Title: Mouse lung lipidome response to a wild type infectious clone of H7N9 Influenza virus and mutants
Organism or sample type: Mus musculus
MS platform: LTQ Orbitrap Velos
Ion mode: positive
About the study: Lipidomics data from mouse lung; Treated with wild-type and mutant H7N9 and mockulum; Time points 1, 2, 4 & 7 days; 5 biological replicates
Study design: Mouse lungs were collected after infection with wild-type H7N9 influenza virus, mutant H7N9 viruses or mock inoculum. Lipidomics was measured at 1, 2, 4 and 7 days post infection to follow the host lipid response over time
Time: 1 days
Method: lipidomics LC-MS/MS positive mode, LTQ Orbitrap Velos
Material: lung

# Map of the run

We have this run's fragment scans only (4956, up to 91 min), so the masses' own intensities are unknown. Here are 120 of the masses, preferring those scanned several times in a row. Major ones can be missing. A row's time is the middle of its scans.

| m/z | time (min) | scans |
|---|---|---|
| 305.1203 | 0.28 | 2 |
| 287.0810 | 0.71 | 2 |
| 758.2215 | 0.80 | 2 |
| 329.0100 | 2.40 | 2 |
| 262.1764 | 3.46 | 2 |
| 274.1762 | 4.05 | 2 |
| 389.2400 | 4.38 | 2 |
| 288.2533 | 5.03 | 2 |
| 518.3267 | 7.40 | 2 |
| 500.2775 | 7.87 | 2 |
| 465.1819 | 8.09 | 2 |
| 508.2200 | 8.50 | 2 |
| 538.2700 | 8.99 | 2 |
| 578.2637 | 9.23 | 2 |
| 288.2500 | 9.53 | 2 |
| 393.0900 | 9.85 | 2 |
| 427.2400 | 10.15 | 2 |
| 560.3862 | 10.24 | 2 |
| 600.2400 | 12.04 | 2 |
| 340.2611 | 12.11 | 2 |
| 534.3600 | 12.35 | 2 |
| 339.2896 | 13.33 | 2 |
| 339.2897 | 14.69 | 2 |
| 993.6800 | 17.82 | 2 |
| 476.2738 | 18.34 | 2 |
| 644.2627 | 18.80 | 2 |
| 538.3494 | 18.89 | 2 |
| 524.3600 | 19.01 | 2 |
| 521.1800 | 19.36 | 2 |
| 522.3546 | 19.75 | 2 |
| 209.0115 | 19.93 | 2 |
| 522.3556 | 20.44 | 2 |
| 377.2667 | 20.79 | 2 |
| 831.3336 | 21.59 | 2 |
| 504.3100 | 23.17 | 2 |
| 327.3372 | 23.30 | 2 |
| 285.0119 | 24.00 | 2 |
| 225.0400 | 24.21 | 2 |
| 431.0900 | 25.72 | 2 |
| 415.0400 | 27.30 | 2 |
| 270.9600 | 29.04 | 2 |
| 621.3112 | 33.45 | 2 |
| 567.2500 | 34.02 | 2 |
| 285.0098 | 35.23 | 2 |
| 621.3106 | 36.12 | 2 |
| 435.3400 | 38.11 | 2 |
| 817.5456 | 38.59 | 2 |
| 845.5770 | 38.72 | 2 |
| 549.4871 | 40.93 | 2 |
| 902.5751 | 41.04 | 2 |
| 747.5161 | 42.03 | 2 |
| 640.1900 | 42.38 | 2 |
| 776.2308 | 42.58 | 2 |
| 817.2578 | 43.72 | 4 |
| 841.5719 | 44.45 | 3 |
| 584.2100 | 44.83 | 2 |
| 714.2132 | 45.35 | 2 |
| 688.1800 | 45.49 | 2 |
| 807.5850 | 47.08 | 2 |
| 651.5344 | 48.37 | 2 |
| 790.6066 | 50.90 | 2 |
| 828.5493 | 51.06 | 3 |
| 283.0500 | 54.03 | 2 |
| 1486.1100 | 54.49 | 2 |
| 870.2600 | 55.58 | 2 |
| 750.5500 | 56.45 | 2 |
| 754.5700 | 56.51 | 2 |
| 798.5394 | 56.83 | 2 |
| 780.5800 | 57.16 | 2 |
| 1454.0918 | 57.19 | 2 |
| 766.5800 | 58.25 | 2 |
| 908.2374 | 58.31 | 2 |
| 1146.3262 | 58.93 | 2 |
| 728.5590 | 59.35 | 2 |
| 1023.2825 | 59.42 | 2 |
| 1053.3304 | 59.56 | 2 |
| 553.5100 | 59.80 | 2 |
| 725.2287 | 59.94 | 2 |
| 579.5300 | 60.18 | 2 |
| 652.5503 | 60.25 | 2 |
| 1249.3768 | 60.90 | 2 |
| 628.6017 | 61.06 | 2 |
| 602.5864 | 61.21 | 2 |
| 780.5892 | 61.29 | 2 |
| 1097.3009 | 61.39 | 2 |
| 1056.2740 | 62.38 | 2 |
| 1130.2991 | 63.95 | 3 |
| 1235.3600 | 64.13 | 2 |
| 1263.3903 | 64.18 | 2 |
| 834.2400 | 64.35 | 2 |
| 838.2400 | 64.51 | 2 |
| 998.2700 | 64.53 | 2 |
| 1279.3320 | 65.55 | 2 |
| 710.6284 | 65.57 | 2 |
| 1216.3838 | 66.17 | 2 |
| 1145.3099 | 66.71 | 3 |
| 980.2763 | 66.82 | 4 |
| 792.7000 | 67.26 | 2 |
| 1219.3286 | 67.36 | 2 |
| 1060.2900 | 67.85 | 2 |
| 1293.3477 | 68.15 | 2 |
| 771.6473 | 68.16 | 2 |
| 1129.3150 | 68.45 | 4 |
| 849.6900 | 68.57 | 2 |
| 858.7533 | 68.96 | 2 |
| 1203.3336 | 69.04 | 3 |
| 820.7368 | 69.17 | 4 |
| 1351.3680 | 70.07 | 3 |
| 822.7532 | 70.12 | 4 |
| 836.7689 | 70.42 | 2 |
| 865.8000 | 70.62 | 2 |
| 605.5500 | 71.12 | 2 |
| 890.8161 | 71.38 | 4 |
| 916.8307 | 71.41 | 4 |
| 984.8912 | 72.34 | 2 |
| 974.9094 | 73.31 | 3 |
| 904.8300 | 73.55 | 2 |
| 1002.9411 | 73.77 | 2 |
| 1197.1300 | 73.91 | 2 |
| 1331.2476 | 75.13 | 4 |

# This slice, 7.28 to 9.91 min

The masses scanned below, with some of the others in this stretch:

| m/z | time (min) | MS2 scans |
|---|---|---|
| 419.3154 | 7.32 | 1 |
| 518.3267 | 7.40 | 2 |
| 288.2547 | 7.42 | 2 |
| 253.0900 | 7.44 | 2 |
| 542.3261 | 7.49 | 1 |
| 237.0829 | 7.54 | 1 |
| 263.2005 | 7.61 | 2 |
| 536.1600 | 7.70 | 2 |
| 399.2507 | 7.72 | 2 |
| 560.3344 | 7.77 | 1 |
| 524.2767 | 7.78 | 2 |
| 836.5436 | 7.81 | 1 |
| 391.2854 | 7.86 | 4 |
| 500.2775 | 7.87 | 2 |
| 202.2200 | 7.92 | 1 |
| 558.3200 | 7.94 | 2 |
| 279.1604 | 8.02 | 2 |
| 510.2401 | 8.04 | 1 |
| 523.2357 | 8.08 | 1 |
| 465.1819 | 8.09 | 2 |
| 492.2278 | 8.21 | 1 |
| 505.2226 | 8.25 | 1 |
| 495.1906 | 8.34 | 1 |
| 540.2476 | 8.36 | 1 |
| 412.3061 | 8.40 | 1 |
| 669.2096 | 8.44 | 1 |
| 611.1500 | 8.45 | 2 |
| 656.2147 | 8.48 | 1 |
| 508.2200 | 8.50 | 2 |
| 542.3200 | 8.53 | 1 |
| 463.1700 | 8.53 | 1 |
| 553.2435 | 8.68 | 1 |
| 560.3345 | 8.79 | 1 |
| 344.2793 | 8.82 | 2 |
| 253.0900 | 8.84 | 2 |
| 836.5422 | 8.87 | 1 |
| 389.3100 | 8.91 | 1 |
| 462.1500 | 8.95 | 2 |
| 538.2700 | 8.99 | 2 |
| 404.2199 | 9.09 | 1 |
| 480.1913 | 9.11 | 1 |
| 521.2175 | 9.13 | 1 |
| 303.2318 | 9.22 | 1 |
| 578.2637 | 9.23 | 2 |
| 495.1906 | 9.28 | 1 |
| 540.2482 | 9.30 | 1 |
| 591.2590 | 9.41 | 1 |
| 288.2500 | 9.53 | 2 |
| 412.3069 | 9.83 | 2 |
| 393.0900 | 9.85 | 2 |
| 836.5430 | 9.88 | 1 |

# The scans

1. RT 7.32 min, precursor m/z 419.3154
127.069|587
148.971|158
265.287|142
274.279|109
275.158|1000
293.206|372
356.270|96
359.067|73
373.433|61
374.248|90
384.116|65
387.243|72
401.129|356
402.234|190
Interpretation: Tentative composition C26H43O4+. Much of the strong signal is not assigned to this ion.

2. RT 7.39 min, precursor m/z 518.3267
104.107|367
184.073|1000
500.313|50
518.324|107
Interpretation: lysophosphatidylcholine; LPC 18:3; C26H48NO7P; [M+H]+.
Peak assignments: m/z 104.107 C5H14NO+ | m/z 184.073 C5H15NO4P+ | m/z 500.313 C26H47NO6P+ (loss of H2O) | m/z 518.324 precursor

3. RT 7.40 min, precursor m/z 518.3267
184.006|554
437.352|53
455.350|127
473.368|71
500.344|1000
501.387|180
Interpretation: The ion is C26H49NO7P+. A better scan would help confirm this. Much of the strong signal is not assigned to this ion.

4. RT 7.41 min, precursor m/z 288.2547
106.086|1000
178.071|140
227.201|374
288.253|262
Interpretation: Likely Lauryl diethanolamide, CCCCCCCCCCCC(=O)N(CCO)CCO or a close isomer (C16H33NO3, [M+H]+). Class: Fatty Acyls.
Candidates for C16H33NO3 [M+H]+, with the chance of each: 0.43 Lauryl diethanolamide, CCCCCCCCCCCC(=O)N(CCO)CCO | 0.57 other
Peak assignments: m/z 106.086 C4H12NO2+ | m/z 227.201 C14H27O2+ (loss of C2H7NO) | m/z 288.253 precursor

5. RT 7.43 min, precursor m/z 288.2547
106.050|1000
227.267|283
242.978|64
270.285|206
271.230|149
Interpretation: Likely Lauryl diethanolamide, CCCCCCCCCCCC(=O)N(CCO)CCO or a close isomer (C16H33NO3, [M+H]+). Class: Fatty Acyls. A better scan would help confirm this.
Peak assignments: m/z 106.050 C3H8NO3+

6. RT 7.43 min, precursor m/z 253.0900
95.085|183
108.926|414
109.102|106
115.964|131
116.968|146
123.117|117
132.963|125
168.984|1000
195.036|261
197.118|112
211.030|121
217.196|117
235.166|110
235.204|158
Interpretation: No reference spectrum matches. No formula scored well. Low-mass fragments fit 123.117 C9H15+, 109.102 C8H13+, 95.085 C7H11+.

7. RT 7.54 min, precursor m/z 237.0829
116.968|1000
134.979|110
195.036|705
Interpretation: Likely inorganic or metal-containing ion.

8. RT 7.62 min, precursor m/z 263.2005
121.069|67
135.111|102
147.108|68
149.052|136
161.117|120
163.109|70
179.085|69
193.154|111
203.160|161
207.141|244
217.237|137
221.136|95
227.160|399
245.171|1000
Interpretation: The ion is C17H27O2+. A better scan would help confirm this. Much of the strong signal is not assigned to this ion.

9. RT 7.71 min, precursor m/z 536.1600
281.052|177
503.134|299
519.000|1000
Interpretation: Likely siloxane background ion. A better scan would help confirm this.

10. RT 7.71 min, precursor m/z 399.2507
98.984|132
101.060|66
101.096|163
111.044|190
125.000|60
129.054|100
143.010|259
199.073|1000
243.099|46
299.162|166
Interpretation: C18H39O7P, [M+H]+: Tri(butoxyethyl)phosphate or an isomer (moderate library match). CCCCOCCOP(=O)(OCCOCCCC)OCCOCCCC. Compound class: Organic acids and derivatives / Organic phosphoric acids and derivatives.
Peak assignments: m/z 125.000 C2H6O4P+ | m/z 143.010 C2H8O5P+ | m/z 199.073 C6H16O5P+ | m/z 243.099 C8H20O6P+ | m/z 299.162 C12H28O6P+

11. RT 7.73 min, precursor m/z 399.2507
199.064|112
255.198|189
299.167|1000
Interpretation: The ion is C18H40O7P+. A better scan would help confirm this. Much of the strong signal is not assigned to this ion.

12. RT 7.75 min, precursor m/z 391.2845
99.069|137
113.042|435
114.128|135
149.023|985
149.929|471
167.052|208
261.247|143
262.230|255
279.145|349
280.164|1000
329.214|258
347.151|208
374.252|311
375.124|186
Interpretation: Tentative composition C24H39O4+. Much of the strong signal is not assigned to this ion.

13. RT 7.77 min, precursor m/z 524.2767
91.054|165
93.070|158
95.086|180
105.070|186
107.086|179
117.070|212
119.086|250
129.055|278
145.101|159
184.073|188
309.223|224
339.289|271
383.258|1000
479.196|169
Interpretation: The ion is C27H43NO7P+. Class: Glycerophospholipids.
Peak assignments: m/z 91.054 C7H7+ | m/z 93.070 C7H9+ | m/z 95.086 C7H11+ | m/z 105.070 C8H9+ | m/z 107.086 C8H11+ | m/z 117.070 C9H9+ | m/z 119.086 C9H11+ | m/z 129.055 C6H9O3+ | m/z 145.101 C11H13+ | m/z 184.073 C5H15NO4P+ | m/z 309.223 C22H29O+ | m/z 339.289 C21H39O3+ | m/z 383.258 C25H35O3+

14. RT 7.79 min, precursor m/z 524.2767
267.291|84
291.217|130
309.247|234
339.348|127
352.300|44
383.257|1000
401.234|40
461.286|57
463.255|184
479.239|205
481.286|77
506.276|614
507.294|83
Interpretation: The ion is C27H43NO7P+. A better scan would help confirm this.

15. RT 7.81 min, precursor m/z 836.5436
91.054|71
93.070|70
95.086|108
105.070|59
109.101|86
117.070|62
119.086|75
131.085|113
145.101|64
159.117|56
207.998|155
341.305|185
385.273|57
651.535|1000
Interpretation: [M+H]+ of PS 40:6, C46H78NO10P (rule-based lipid annotation).
Peak assignments: m/z 91.054 C7H7+ | m/z 93.070 C7H9+ | m/z 95.086 C7H11+ | m/z 105.070 C8H9+ | m/z 109.101 C8H13+ | m/z 117.070 C9H9+ | m/z 119.086 C9H11+ | m/z 131.085 C10H11+ | m/z 145.101 C11H13+ | m/z 159.117 C12H15+ | m/z 341.305 C21H41O3+

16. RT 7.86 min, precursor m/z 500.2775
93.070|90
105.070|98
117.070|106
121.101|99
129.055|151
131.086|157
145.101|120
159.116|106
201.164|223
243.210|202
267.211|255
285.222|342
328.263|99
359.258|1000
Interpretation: Level 3: LPE 20:5 | C25H42NO7P | [M+H]+. Double-bond position and branching are not determined.
Peak assignments: m/z 93.070 C7H9+ | m/z 105.070 C8H9+ | m/z 117.070 C9H9+ | m/z 121.101 C9H13+ | m/z 129.055 C6H9O3+ | m/z 131.086 C10H11+ | m/z 145.101 C11H13+ | m/z 159.116 C12H15+ | m/z 201.164 C15H21+ | m/z 243.210 C18H27+ | m/z 267.211 C20H27+ | m/z 285.222 C20H29O+ | m/z 328.263 C22H34NO+ | m/z 359.258 C23H35O3+

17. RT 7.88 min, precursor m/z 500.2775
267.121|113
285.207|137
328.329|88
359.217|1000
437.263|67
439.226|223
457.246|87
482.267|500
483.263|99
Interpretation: The ion is C25H43NO7P+. A better scan would help confirm this.

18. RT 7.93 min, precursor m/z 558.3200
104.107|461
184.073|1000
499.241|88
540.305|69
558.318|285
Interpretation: A weak lead: LPC 20:5;O, C28H48NO8P, [M+H]+.
Peak assignments: m/z 104.107 C5H14NO+ | m/z 184.073 C5H15NO4P+ | m/z 558.318 precursor

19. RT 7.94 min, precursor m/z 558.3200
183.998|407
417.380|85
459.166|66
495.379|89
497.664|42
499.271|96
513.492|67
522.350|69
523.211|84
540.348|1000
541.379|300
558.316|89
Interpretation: The ion is C28H49NO8P+. A better scan would help confirm this. Much of the strong signal is not assigned to this ion.

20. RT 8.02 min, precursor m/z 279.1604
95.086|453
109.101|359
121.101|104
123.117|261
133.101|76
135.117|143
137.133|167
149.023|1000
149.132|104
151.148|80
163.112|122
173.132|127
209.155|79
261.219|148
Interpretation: Likely formula C16H22O4 ([M+H]+, ion C16H23O4+). Class: Benzene and substituted derivatives.
Peak assignments: m/z 95.086 C7H11+ | m/z 109.101 C8H13+ | m/z 121.101 C9H13+ | m/z 123.117 C9H15+ | m/z 133.101 C10H13+ | m/z 135.117 C10H15+ | m/z 137.133 C10H17+ | m/z 149.023 C8H5O3+ | m/z 149.132 C11H17+ | m/z 151.148 C11H19+ | m/z 163.112 C11H15O+ | m/z 173.132 C13H17+ | m/z 209.155 C13H21O2+ (loss of C3H2O2)

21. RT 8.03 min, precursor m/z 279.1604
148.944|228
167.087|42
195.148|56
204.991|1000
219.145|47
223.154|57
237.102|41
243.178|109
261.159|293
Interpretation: The ion is C16H23O4+. A better scan would help confirm this. Much of the strong signal is not assigned to this ion.

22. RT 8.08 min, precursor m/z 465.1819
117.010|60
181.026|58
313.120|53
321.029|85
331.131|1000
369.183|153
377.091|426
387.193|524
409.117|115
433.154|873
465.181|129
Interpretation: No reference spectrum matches. Formula candidates: C20H35O8P2+, score 0.15.

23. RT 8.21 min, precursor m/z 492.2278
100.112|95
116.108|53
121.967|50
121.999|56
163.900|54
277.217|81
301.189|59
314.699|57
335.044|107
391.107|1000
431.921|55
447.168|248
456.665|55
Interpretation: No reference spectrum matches. No formula scored well. Low-mass fragments fit 116.108 C6H14NO+, 100.112 C6H14N+.

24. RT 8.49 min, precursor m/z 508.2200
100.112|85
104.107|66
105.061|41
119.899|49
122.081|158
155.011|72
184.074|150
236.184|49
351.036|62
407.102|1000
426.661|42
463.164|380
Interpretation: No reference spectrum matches. No formula scored well. Mass differences fit C2H7N to 463.164. Low-mass fragments fit 122.081 C4H12NO3+, 104.107 C5H14NO+, 100.112 C6H14N+.

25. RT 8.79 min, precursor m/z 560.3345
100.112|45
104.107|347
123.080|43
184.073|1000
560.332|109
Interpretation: The ion is C28H51NO8P+. Class: Glycerophospholipids.
Peak assignments: m/z 100.112 C6H14N+ | m/z 104.107 C5H14NO+ | m/z 123.080 C8H11O+ | m/z 184.073 C5H15NO4P+ | m/z 560.332 precursor

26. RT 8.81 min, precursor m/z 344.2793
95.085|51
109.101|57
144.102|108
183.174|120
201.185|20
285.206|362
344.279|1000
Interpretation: The ion is C19H38NO4+. Class: Fatty Acyls.
Peak assignments: m/z 95.085 C7H11+ | m/z 109.101 C8H13+ | m/z 144.102 C7H14NO2+ | m/z 183.174 C12H23O+ | m/z 201.185 C12H25O2+ | m/z 285.206 C16H29O4+ (loss of C3H9N) | m/z 344.279 precursor

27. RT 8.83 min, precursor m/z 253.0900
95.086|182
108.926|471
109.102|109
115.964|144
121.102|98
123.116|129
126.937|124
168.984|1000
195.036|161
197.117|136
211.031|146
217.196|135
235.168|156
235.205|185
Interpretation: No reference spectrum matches. No formula scored well. Low-mass fragments fit 123.116 C9H15+, 121.102 C9H13+, 109.102 C8H13+, 95.086 C7H11+.

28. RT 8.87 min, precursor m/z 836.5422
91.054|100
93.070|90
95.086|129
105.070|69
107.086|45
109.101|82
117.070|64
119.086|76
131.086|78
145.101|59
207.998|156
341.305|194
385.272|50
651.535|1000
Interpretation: Fragments are those of a phosphatidylserine. Mass fits PS 40:6, C46H78NO10P, as [M+H]+.
Peak assignments: m/z 91.054 C7H7+ | m/z 93.070 C7H9+ | m/z 95.086 C7H11+ | m/z 105.070 C8H9+ | m/z 107.086 C8H11+ | m/z 109.101 C8H13+ | m/z 117.070 C9H9+ | m/z 119.086 C9H11+ | m/z 131.086 C10H11+ | m/z 145.101 C11H13+ | m/z 341.305 C21H41O3+ | m/z 385.272 C18H42O6P+

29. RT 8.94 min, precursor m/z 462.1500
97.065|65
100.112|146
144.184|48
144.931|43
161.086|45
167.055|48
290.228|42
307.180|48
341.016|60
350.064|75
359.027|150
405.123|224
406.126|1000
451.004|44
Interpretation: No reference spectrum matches. Formula candidates: C21H24N3O9+, score 0.51. The first would be C21H23N3O9 as [M+H]+. If C21H24N3O9+: fragments: 406.126 C18H20N3O8+, 167.055 C5H11O6+, 100.112 C6H14N+, 97.065 C6H9O+.

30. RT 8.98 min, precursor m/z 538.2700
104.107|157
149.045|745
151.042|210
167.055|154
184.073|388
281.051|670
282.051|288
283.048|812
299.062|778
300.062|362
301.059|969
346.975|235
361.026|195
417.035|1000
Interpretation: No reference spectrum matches. No formula scored well. Low-mass fragments fit 104.107 C5H14NO+. Commonly read as 104.107 (choline), though other structures fit.

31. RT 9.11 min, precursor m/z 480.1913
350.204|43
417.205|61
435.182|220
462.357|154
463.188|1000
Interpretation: Tentative composition C29H26N3O4+.
Peak assignments: m/z 463.188 C29H25N3O3+•

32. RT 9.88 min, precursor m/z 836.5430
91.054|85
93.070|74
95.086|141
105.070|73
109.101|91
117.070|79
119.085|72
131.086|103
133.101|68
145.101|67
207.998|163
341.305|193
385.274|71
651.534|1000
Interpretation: PS 40:6, C46H78NO10P, [M+H]+; phosphatidylserine by its class-specific fragments.
Peak assignments: m/z 91.054 C7H7+ | m/z 93.070 C7H9+ | m/z 95.086 C7H11+ | m/z 105.070 C8H9+ | m/z 109.101 C8H13+ | m/z 117.070 C9H9+ | m/z 119.085 C9H11+ | m/z 131.086 C10H11+ | m/z 133.101 C10H13+ | m/z 145.101 C11H13+ | m/z 341.305 C21H41O3+ | m/z 385.274 C25H37O3+

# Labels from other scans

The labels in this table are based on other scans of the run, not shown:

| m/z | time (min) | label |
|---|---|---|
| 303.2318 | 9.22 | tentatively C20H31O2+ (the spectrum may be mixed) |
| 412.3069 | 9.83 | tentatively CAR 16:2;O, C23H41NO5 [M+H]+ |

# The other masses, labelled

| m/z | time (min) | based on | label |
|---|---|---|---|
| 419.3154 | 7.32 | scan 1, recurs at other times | tentatively C26H43O4+ (the spectrum may be mixed) (perhaps background, or a peak's tail) |
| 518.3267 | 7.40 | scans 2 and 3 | LPC 18:3, C26H48NO7P [M+H]+ |
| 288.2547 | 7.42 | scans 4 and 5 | likely Lauryl diethanolamide or an isomer, C16H33NO3 [M+H]+, usually a lab contaminant |
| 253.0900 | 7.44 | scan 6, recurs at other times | unknown (perhaps background, or a peak's tail) |
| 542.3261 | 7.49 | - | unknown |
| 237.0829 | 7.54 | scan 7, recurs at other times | probably an inorganic or metal-containing ion (perhaps background, or a peak's tail) |
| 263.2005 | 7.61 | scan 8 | probably C17H27O2+ (the spectrum may be mixed) |
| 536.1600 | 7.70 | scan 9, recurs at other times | probably a siloxane background ion (perhaps background, or a peak's tail) |
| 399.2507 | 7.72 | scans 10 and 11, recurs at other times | tentatively Tri(butoxyethyl)phosphate or an isomer, C18H39O7P [M+H]+, usually a lab contaminant (perhaps background, or a peak's tail) |
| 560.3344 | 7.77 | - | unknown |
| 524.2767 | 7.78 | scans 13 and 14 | C27H43NO7P+ |
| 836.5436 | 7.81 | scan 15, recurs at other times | PS 40:6, C46H78NO10P [M+H]+ (perhaps background, or a peak's tail) |
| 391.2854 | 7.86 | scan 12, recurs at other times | tentatively C24H39O4+ (the spectrum may be mixed) (perhaps background, or a peak's tail) |
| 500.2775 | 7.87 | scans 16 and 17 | LPE 20:5, C25H42NO7P [M+H]+ |
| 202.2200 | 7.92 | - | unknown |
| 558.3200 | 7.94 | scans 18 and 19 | tentatively LPC 20:5;O, C28H48NO8P [M+H]+ |
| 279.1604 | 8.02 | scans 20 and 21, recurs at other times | probably C16H22O4 [M+H]+ (perhaps background, or a peak's tail) |
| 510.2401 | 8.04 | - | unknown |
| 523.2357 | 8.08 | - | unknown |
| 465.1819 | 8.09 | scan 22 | unknown |
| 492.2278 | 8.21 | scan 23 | unknown |
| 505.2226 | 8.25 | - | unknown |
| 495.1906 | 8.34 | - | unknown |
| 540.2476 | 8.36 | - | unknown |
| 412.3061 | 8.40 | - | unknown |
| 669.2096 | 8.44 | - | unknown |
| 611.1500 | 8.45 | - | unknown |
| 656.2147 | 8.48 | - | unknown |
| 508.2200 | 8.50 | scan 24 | unknown |
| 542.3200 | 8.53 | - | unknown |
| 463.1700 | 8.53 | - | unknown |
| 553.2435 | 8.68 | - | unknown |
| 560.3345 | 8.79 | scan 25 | C28H51NO8P+ |
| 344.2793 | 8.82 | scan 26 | C19H38NO4+ |
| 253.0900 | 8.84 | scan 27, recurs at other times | unknown (perhaps background, or a peak's tail) |
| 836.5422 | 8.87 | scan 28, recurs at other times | PS 40:6, C46H78NO10P [M+H]+ (perhaps background, or a peak's tail) |
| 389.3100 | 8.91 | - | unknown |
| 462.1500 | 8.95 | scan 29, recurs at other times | unknown (perhaps background, or a peak's tail) |
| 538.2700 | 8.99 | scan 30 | unknown |
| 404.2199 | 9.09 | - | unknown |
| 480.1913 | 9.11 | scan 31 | tentatively C29H26N3O4+ |
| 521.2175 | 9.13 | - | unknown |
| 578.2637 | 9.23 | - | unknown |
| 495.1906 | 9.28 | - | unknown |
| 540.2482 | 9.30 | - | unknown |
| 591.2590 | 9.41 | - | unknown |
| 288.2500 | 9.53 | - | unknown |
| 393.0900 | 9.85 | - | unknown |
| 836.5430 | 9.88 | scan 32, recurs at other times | PS 40:6, C46H78NO10P [M+H]+ (perhaps background, or a peak's tail) |